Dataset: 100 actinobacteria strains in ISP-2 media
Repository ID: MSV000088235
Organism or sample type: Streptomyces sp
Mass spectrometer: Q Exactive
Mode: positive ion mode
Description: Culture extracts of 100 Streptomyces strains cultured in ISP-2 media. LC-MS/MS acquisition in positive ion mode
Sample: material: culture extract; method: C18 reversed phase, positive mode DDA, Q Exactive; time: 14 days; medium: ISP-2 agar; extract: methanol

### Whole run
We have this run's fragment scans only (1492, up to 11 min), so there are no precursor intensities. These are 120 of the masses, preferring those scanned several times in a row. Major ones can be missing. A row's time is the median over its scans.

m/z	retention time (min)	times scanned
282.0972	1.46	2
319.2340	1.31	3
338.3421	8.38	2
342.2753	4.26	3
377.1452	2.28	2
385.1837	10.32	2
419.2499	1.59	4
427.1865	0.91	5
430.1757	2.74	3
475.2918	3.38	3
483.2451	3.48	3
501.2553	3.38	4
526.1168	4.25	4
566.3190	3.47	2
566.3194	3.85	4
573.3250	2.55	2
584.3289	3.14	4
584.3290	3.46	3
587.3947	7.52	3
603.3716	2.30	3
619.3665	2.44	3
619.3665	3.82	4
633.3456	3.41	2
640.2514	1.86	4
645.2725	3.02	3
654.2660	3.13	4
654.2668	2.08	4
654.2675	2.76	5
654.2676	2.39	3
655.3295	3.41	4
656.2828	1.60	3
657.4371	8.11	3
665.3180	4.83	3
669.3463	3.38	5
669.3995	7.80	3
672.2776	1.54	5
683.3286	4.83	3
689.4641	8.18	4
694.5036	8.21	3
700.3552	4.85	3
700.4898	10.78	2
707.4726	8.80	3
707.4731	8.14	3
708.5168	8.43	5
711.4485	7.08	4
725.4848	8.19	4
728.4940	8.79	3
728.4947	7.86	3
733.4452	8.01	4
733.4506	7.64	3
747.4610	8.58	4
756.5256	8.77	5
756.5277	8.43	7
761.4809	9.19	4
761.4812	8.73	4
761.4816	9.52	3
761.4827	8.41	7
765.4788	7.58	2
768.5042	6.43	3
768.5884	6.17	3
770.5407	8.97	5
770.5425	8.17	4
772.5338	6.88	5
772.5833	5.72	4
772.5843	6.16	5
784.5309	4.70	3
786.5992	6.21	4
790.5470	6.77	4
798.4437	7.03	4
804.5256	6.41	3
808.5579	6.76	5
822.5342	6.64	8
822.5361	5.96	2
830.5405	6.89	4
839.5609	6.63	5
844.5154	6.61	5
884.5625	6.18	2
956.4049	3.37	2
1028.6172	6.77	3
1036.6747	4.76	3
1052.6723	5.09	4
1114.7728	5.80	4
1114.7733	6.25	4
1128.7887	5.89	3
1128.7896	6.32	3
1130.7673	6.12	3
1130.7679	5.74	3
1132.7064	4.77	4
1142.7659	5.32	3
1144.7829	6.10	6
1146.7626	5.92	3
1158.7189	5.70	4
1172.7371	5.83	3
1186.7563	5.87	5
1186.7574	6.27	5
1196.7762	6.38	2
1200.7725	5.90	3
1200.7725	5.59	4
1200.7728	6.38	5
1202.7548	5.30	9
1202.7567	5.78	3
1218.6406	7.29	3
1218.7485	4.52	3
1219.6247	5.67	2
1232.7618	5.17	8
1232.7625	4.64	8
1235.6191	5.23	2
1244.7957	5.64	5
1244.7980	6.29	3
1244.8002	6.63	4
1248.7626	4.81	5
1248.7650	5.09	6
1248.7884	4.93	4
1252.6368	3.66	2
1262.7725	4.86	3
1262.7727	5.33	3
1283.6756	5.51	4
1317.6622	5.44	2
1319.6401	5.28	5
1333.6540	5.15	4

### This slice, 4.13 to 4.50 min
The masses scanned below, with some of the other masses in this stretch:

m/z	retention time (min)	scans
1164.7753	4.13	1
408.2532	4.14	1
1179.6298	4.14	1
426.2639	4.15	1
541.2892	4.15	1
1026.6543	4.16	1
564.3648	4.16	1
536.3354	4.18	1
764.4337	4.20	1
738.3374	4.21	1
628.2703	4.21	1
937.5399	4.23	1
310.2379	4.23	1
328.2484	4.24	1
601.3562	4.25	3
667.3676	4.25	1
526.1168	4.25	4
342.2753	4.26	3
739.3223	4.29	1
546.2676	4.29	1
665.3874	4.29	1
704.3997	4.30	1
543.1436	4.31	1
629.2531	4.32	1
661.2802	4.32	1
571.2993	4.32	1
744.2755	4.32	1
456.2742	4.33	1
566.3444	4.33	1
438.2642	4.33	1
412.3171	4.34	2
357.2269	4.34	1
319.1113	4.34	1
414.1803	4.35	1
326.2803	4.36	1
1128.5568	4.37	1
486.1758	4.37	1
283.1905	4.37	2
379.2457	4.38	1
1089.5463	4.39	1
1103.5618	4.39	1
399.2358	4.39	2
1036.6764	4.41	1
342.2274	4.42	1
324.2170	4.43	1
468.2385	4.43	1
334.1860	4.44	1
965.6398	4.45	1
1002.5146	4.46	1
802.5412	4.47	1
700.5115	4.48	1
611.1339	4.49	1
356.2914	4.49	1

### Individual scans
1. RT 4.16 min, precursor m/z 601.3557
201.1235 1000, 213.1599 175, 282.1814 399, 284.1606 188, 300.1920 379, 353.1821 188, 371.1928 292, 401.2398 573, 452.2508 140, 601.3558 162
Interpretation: Likely formula C27H48N6O9 ([M+H]+, ion C27H49N6O9+). Confidence 1.00.
Peaks: 201.1235: C9H17N2O3+ | 213.1599: C11H21N2O2+ | 282.1814: C14H24N3O3+ | 284.1606: C13H22N3O4+ | 300.1920: C14H26N3O4+ | 353.1821: C16H25N4O5+ | 371.1928: C16H27N4O6+ | 401.2398: C18H33N4O6+ | 452.2508: C21H34N5O6+ | 601.3558: C27H49N6O9+ precursor
Chance of each structure for C27H48N6O9 [M+H]+: deferrioxamine E, O=C1CCC(O)=NCCCCCN(O)C(=O)CCC(O)=NCCCCCN(O)C(=O)CCC(O)=NCCCCCN1O 0.14 | none of these 0.86

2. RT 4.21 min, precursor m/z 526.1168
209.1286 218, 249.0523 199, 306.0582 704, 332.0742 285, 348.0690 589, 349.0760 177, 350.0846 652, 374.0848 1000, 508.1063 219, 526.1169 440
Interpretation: Neutral losses: H2O to 508.1063, C6H8O6 to 350.0846. No confident formula. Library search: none.

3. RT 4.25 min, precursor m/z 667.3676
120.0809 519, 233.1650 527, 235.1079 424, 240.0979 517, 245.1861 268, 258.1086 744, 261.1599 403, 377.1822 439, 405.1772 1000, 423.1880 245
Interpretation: Small ions: 120.0809 C8H10N+. No confident formula. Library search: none.

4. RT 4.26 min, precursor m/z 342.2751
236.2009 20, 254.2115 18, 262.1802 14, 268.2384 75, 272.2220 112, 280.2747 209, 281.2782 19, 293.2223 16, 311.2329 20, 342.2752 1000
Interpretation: Likely formula C18H35N3O3 ([M+H]+, ion C18H36N3O3+). Confidence 0.86.
Peaks: 236.2009: C15H26NO+ | 254.2115: C15H28NO2+ (loss of C3H8N2O) | 268.2384: C15H30N3O+ (loss of C3H6O2) | 272.2220: C15H30NO3+ (loss of C3H6N2) | 280.2747: C17H34N3+ (loss of CH2O3) | 293.2223: C17H29N2O2+ | 311.2329: C17H31N2O3+ (loss of CH5N) | 342.2752: C18H36N3O3+ precursor

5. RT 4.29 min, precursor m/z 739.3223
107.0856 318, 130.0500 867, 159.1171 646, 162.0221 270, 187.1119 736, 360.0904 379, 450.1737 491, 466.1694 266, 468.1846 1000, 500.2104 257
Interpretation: Small ions: 159.1171 C12H15+, 130.0500 C5H8NO3+, 107.0856 C8H11+. No confident formula. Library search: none.

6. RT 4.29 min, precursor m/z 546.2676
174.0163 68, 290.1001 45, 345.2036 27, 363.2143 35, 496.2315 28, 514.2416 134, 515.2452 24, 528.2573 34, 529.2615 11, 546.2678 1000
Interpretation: Likely formula C27H41NO9 ([M+Na]+, ion C27H41NNaO9+). Confidence 0.97.
Peaks: 174.0163: C7H5NNaO3+ | 290.1001: C13H17NNaO5+ | 345.2036: C19H30NaO4+ | 363.2143: C19H32NaO5+ | 514.2416: C26H37NNaO8+ (loss of CH4O) | 528.2573: C27H39NNaO8+ (loss of H2O) | 546.2678: C27H41NNaO9+ precursor

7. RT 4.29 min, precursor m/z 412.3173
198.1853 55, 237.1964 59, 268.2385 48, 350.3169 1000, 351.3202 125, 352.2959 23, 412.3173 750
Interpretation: Tentative formulas, best first: C22H42N3O4+ 0.78. If right, neutral C22H41N3O4, [M+H]+. If C22H42N3O4+: assigned ions: 350.3169 C21H40N3O+, 268.2385 C15H30N3O+, 237.1964 C14H25N2O+, 198.1853 C12H24NO+. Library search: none.

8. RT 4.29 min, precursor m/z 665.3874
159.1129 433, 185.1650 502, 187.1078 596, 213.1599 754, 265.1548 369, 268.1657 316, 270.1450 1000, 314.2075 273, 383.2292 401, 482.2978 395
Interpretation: Likely formula C32H52N6O9 ([M+H]+, ion C32H53N6O9+). Confidence 1.00.
Peaks: 159.1129: C7H15N2O2+ | 185.1650: C10H21N2O+ | 187.1078: C8H15N2O3+ | 213.1599: C11H21N2O2+ | 265.1548: C14H21N2O3+ | 268.1657: C13H22N3O3+ | 270.1450: C12H20N3O4+ | 314.2075: C15H28N3O4+ | 383.2292: C18H31N4O5+ | 482.2978: C23H40N5O6+

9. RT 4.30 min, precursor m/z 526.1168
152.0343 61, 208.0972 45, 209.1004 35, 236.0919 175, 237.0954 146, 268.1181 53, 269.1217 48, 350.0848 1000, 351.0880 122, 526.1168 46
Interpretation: Tentative composition C26H24NO9S+. Confidence 0.56.
Peaks: 152.0343: C7H6NO3+ | 208.0972: C11H14NO3+ | 236.0919: C12H14NO4+ | 237.0954: C13H17O2S+ | 350.0848: C20H16NO3S+ | 526.1168: C26H24NO9S+ precursor

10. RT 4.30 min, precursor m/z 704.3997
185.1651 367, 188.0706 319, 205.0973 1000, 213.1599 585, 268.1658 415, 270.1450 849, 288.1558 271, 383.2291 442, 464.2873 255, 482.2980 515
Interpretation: No confident formula. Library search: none.

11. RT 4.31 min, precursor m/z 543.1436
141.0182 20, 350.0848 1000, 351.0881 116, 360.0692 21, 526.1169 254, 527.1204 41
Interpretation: Neutral losses: NH3 to 526.1169. Tentative formulas, best first: C20H28N2NaO14+ 0.70; C17H27N4O16+ 0.17. If right, neutral C20H28N2O14, [M+Na]+. If C20H28N2NaO14+: fragment formulas: 526.1169 C20H25NNaO14+, 350.0848 C14H17NNaO8+. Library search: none.

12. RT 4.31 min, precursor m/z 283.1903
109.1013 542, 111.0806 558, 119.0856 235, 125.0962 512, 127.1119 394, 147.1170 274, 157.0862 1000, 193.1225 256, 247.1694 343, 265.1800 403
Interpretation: Composition C16H27O4+; not identified further. Confidence 1.00.
Peaks: 109.1013: C8H13+ | 111.0806: C7H11O+ | 119.0856: C9H11+ | 125.0962: C8H13O+ | 127.1119: C8H15O+ | 147.1170: C11H15+ | 157.0862: C8H13O3+ | 193.1225: C12H17O2+ (loss of C4H10O2) | 247.1694: C16H23O2+ (loss of 2 H2O) | 265.1800: C16H25O3+ (loss of H2O)

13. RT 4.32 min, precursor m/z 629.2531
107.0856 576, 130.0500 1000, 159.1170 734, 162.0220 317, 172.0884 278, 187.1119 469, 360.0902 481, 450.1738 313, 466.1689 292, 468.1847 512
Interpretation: Small ions: 159.1170 C12H15+, 130.0500 C5H8NO3+, 107.0856 C8H11+. No confident formula. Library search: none.

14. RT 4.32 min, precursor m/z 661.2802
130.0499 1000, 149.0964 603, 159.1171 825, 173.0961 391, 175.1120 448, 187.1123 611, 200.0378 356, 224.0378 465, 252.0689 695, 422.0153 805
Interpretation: Small ions: 159.1171 C12H15+, 149.0964 C10H13O+, 130.0499 C5H8NO3+. No confident formula. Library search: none.

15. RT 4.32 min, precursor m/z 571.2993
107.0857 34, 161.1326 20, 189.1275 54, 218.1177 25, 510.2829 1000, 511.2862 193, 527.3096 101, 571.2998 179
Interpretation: [M+Na]+ of C29H44N2O8; a weak lead is COC1CCC=C(C)C(=O)Nc2cc(O)c(C)c(c2)C(O)C(C)CC(OC)C(O)C(C)C=C(C)C1OC(N)=O or something close to it. Confidence 0.51.
Peaks: 189.1275: C13H17O+ | 510.2829: C28H41NNaO6+ (loss of CH3NO2) | 527.3096: C28H44N2NaO6+ (loss of CO2) | 571.2998: C29H44N2NaO8+ precursor

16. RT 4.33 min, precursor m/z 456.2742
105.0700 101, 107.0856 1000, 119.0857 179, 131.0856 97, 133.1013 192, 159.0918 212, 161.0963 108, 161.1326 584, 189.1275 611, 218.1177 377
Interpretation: Composition C27H38NO5+; not identified further. Confidence 1.00.
Peaks: 105.0700: C8H9+ | 107.0856: C8H11+ | 119.0857: C9H11+ | 131.0856: C10H11+ | 133.1013: C10H13+ | 161.0963: C11H13O+ | 161.1326: C12H17+ | 189.1275: C13H17O+ | 218.1177: C13H16NO2+

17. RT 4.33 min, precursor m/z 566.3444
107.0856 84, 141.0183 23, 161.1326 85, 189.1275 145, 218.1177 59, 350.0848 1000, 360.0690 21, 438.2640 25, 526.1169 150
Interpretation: Comes out with scan 15, and the two masses fit one molecule, C29H44N2O8, as [M+Na]+ there and [M+NH4]+ here. So this ion is probably C29H48N3O8+.

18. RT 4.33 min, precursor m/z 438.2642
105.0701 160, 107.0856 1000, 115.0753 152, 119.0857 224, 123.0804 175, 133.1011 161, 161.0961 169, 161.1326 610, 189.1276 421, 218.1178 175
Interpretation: Composition C27H36NO4+; not identified further. Confidence 0.96.
Peaks: 105.0701: C8H9+ | 107.0856: C8H11+ | 115.0753: C6H11O2+ | 119.0857: C9H11+ | 123.0804: C8H11O+ | 133.1011: C10H13+ | 161.0961: C11H13O+ | 161.1326: C12H17+ | 189.1276: C13H17O+ | 218.1178: C13H16NO2+

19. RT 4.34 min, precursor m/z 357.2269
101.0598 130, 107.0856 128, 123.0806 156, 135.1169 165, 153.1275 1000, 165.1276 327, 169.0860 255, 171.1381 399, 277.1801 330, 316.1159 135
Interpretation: [M+H]+ of C19H32O6; a weak lead is Pteridic acid C, CCC1C(O)CC2(OC1C)OC(C(C)C=CC(=O)O)C(C)C(O)C2C or something close to it. Confidence 0.52.
Peaks: 101.0598: C5H9O2+ | 107.0856: C8H11+ | 123.0806: C8H11O+ | 135.1169: C10H15+ | 153.1275: C10H17O+ | 165.1276: C11H17O+ | 169.0860: C9H13O3+ | 171.1381: C10H19O2+ | 277.1801: C17H25O3+
Chance of each structure for C19H32O6 [M+H]+: Pteridic acid C, CCC1C(O)CC2(OC1C)OC(C(C)C=CC(=O)O)C(C)C(O)C2C 0.36 | none of these 0.64

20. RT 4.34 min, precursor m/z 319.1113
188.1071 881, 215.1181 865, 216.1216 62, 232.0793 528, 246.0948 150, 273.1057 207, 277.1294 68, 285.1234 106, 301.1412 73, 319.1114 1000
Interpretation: Likely formula C16H18N2O3S ([M+H]+, ion C16H19N2O3S+). Confidence 0.83.
Peaks: 188.1071: C12H14NO+ | 215.1181: C13H15N2O+ | 232.0793: C13H14NOS+ (loss of C3H5NO2) | 246.0948: C14H16NOS+ (loss of C2H3NO2) | 273.1057: C15H17N2OS+ (loss of CH2O2) | 285.1234: C16H17N2O3+ (loss of H2S) | 319.1114: C16H19N2O3S+ precursor

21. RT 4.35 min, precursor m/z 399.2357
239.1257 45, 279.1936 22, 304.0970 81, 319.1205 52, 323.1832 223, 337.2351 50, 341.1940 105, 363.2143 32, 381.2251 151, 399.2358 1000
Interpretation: Likely formula C19H36O7 ([M+Na]+, ion C19H36NaO7+). Confidence 0.95.
Peaks: 239.1257: C11H20NaO4+ | 279.1936: C15H28NaO3+ | 323.1832: C16H28NaO5+ (loss of C3H8O2) | 337.2351: C18H34NaO4+ (loss of CH2O3) | 341.1940: C16H30NaO6+ (loss of C3H6O) | 381.2251: C19H34NaO6+ (loss of H2O) | 399.2358: C19H36NaO7+ precursor

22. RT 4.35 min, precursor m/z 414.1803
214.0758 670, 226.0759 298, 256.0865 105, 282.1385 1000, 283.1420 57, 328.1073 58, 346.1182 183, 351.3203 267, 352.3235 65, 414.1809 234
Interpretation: Neutral losses: C5H8 to 346.1182, C5H8O4 to 282.1385. Tentative formulas, best first: C16H34NO7P2+ 0.81. If right, neutral C16H33NO7P2, [M+H]+. If C16H34NO7P2+: assigned product ions: 346.1182 C11H26NO7P2+, 328.1073 C11H24NO6P2+, 282.1385 C11H26NO3P2+, 256.0865 C8H20NO4P2+, 226.0759 C7H18NO3P2+, 214.0758 C6H18NO3P2+. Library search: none.

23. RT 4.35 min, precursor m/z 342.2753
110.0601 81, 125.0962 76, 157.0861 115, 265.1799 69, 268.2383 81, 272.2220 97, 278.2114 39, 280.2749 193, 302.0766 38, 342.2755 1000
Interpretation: Likely formula C18H35N3O3 ([M+H]+, ion C18H36N3O3+). This scan alone may not settle the call. Confidence 0.81.
Peaks: 110.0601: C6H8NO+ | 125.0962: C8H13O+ | 157.0861: C8H13O3+ | 268.2383: C15H30N3O+ (loss of C3H6O2) | 272.2220: C15H30NO3+ (loss of C3H6N2) | 278.2114: C17H28NO2+ | 280.2749: C17H34N3+ (loss of CH2O3) | 342.2755: C18H36N3O3+ precursor

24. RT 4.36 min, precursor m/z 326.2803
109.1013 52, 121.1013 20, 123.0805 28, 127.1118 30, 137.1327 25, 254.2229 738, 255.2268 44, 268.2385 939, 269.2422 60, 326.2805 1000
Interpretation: Tentative composition C18H36N3O2+. Confidence 0.60.
Peaks: 109.1013: C8H13+ | 254.2229: C14H28N3O+ (loss of C4H8O) | 268.2385: C15H30N3O+ (loss of C3H6O) | 326.2805: C18H36N3O2+ precursor

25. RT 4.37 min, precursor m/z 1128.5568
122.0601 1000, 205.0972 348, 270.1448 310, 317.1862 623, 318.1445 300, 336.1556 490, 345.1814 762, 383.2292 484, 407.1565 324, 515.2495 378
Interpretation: Small ions: 122.0601 C7H8NO+. No confident formula. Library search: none.

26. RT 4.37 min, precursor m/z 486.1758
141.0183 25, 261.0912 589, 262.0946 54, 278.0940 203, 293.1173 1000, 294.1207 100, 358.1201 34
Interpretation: Putatively Echoside B (C25H24O9, [M+NH4]+): COc1c(-c2ccccc2)cc(OC2OC(C(=O)O)C(O)C(O)C2O)c(-c2ccccc2)c1O Regioisomers cannot be ruled out by MS2. Class: Benzenoids > Benzene and substituted derivatives.
Peaks: 261.0912: C18H13O2+ | 278.0940: C18H14O3+• | 293.1173: C19H17O3+

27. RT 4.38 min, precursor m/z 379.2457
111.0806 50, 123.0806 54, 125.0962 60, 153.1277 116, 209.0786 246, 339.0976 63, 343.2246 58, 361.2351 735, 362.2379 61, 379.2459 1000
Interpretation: Tentative composition C20H36NaO5+. Confidence 0.63.
Peaks: 111.0806: C7H11O+ | 123.0806: C8H11O+ | 125.0962: C8H13O+ | 153.1277: C10H17O+ | 209.0786: C9H14NaO4+ | 361.2351: C20H34NaO4+ (loss of H2O) | 379.2459: C20H36NaO5+ precursor

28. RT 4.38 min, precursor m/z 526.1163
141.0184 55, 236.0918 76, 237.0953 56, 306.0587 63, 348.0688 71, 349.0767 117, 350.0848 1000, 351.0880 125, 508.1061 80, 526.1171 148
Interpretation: Neutral losses: C6H8O6 to 350.0848. Small ions: 141.0184 C6H5O4+. Tentative formulas, best first: C18H28N3O11S2+ 0.11. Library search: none.

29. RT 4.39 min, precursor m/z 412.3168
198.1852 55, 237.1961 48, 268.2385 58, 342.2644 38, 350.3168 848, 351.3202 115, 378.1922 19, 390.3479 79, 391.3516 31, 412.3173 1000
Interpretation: Tentative formulas, best first: C22H42N3O4+ 0.59. If right, neutral C22H41N3O4, [M+H]+. If C22H42N3O4+: fragments: 350.3168 C21H40N3O+, 342.2644 C19H36NO4+, 268.2385 C15H30N3O+, 237.1961 C14H25N2O+, 198.1852 C12H24NO+. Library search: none.

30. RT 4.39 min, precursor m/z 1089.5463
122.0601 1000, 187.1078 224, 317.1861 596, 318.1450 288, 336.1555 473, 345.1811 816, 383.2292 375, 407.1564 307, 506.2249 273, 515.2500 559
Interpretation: Small ions: 122.0601 C7H8NO+. No confident formula. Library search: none.

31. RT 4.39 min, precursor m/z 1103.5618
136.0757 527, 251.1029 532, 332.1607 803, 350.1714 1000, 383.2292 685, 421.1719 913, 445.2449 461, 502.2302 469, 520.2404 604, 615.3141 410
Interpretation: Small ions: 136.0757 C8H10NO+. No confident formula. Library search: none.

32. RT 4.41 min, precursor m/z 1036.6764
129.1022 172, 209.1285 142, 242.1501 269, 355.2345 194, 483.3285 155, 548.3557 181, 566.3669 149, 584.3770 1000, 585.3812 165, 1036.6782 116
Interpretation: Small ions: 129.1022 C6H13N2O+. No confident formula. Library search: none.

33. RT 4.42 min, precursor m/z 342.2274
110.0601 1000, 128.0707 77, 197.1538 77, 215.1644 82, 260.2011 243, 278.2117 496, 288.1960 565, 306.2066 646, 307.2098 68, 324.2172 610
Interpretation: Likely formula C18H31NO5 ([M+H]+, ion C18H32NO5+). Confidence 0.90.
Peaks: 110.0601: C6H8NO+ | 128.0707: C6H10NO2+ | 197.1538: C12H21O2+ | 215.1644: C12H23O3+ | 260.2011: C17H26NO+ | 278.2117: C17H28NO2+ (loss of CH2O2 + H2O) | 288.1960: C18H26NO2+ (loss of 3 H2O) | 306.2066: C18H28NO3+ (loss of 2 H2O) | 324.2172: C18H30NO4+ (loss of H2O)

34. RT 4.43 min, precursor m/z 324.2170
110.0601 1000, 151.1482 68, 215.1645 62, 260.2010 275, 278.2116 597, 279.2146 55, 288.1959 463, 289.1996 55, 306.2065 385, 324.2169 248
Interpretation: Appears at about the same time as scan 33, and together they fit one molecule, C18H31NO5, as [M+H]+ there and [M+H-H2O]+ here. So this ion is probably C18H30NO4+.
Peaks: 110.0601: C6H8NO+ | 151.1482: C11H19+ | 215.1645: C12H23O3+ | 260.2010: C17H26NO+ (loss of CH2O2 + H2O) | 278.2116: C17H28NO2+ (loss of CH2O2) | 288.1959: C18H26NO2+ (loss of 2 H2O) | 306.2065: C18H28NO3+ (loss of H2O) | 324.2169: C18H30NO4+ precursor

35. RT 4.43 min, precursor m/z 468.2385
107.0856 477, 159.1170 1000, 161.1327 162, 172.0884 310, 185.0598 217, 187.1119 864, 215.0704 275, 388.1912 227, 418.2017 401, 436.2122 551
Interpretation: Tentative composition C27H34NO6+. Confidence 0.84.
Peaks: 107.0856: C8H11+ | 159.1170: C12H15+ | 161.1327: C12H17+ | 172.0884: C12H12O+• | 185.0598: C12H9O2+ | 187.1119: C13H15O+ | 215.0704: C13H11O3+ | 388.1912: C25H26NO3+ | 418.2017: C26H28NO4+ | 436.2122: C26H30NO5+ (loss of CH4O)

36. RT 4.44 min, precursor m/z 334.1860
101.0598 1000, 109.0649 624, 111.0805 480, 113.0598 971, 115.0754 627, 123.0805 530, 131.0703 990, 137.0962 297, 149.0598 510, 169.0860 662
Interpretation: Likely formula C15H24O7 ([M+NH4]+, ion C15H28NO7+). Confidence 0.87.
Peaks: 101.0598: C5H9O2+ | 109.0649: C7H9O+ | 111.0805: C7H11O+ | 113.0598: C6H9O2+ | 115.0754: C6H11O2+ | 123.0805: C8H11O+ | 131.0703: C6H11O3+ | 137.0962: C9H13O+ | 149.0598: C9H9O2+ | 169.0860: C9H13O3+

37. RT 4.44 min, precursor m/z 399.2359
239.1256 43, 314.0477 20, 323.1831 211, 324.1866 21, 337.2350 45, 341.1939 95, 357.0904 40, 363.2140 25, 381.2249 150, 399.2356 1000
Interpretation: Likely formula C19H36O7 ([M+Na]+, ion C19H36NaO7+). Confidence 0.94.
Peaks: 239.1256: C11H20NaO4+ | 323.1831: C16H28NaO5+ (loss of C3H8O2) | 337.2350: C18H34NaO4+ (loss of CH2O3) | 341.1939: C16H30NaO6+ (loss of C3H6O) | 381.2249: C19H34NaO6+ (loss of H2O) | 399.2356: C19H36NaO7+ precursor

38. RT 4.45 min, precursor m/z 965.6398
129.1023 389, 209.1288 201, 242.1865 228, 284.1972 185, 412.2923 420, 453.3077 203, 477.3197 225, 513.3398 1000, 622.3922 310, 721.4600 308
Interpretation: Small ions: 129.1023 C6H13N2O+. No confident formula. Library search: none.

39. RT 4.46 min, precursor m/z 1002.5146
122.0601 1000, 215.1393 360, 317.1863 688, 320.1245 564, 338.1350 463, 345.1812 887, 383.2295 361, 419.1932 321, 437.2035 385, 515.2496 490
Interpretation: Small ions: 122.0601 C7H8NO+. No confident formula. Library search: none.

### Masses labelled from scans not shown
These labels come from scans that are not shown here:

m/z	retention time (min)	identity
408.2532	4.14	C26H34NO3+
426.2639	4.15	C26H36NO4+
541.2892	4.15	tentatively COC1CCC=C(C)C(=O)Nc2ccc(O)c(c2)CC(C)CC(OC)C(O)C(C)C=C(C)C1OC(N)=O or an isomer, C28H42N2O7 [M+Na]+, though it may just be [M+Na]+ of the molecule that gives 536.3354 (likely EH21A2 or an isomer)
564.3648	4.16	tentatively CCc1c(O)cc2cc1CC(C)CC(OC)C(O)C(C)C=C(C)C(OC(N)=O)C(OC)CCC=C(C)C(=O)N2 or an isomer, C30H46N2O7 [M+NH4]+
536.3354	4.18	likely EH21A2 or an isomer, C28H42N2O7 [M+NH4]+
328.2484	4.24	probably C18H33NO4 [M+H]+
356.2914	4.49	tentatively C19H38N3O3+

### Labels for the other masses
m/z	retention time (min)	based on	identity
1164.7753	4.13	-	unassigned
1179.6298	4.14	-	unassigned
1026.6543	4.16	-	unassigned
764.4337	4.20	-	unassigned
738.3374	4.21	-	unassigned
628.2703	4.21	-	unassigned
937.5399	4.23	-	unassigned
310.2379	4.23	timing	probably [M+H-H2O]+ of the molecule that gives 328.2484 (C18H33NO4)
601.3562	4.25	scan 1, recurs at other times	probably C27H48N6O9 [M+H]+ (perhaps background, or a peak's tail)
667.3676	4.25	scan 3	unassigned
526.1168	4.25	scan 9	tentatively C26H24NO9S+
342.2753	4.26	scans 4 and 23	probably C18H35N3O3 [M+H]+
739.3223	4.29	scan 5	unassigned
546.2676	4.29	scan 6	probably C27H41NO9 [M+Na]+
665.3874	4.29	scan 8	probably C32H52N6O9 [M+H]+
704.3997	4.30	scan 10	unassigned
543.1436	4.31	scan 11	unassigned
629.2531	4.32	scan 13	unassigned
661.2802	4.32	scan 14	unassigned
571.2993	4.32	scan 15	tentatively COC1CCC=C(C)C(=O)Nc2cc(O)c(C)c(c2)C(O)C(C)CC(OC)C(O)C(C)C=C(C)C1OC(N)=O or an isomer, C29H44N2O8 [M+Na]+
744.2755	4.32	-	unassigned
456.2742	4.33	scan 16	C27H38NO5+
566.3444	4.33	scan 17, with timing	probably [M+NH4]+ of the molecule that gives 571.2993 (C29H44N2O8)
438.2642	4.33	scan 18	C27H36NO4+
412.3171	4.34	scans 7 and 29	unassigned
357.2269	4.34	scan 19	tentatively Pteridic acid C or an isomer, C19H32O6 [M+H]+
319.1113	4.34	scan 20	probably C16H18N2O3S [M+H]+
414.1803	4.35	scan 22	unassigned
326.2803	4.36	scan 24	tentatively C18H36N3O2+
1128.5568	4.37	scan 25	unassigned
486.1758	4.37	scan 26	putatively Echoside B or an isomer, C25H24O9 [M+NH4]+
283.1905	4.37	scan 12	C16H27O4+
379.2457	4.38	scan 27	tentatively C20H36NaO5+
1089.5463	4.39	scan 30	unassigned
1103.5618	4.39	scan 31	unassigned
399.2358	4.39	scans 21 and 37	probably C19H36O7 [M+Na]+
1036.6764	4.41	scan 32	unassigned
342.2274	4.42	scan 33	probably C18H31NO5 [M+H]+
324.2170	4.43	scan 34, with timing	probably [M+H-H2O]+ of the molecule that gives 342.2274 (C18H31NO5)
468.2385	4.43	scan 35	tentatively C27H34NO6+
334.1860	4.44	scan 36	probably C15H24O7 [M+NH4]+
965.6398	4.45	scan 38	unassigned
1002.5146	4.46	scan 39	unassigned
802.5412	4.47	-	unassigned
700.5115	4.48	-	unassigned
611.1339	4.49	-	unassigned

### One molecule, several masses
- At 4.24 min, 2 masses probably come from one molecule, C18H33NO4: 328.2484 [M+H]+ and 310.2379 [M+H-H2O]+.
- At 4.32 min, 2 masses probably come from one molecule, tentatively COC1CCC=C(C)C(=O)Nc2cc(O)c(C)c(c2)C(O)C(C)CC(OC)C(O)C(C)C=C(C)C1OC(N)=O or an isomer (C29H44N2O8): 571.2993 [M+Na]+ and 566.3444 [M+NH4]+.
- At 4.42 min, 2 masses probably come from one molecule, C18H31NO5: 342.2274 [M+H]+ and 324.2170 [M+H-H2O]+.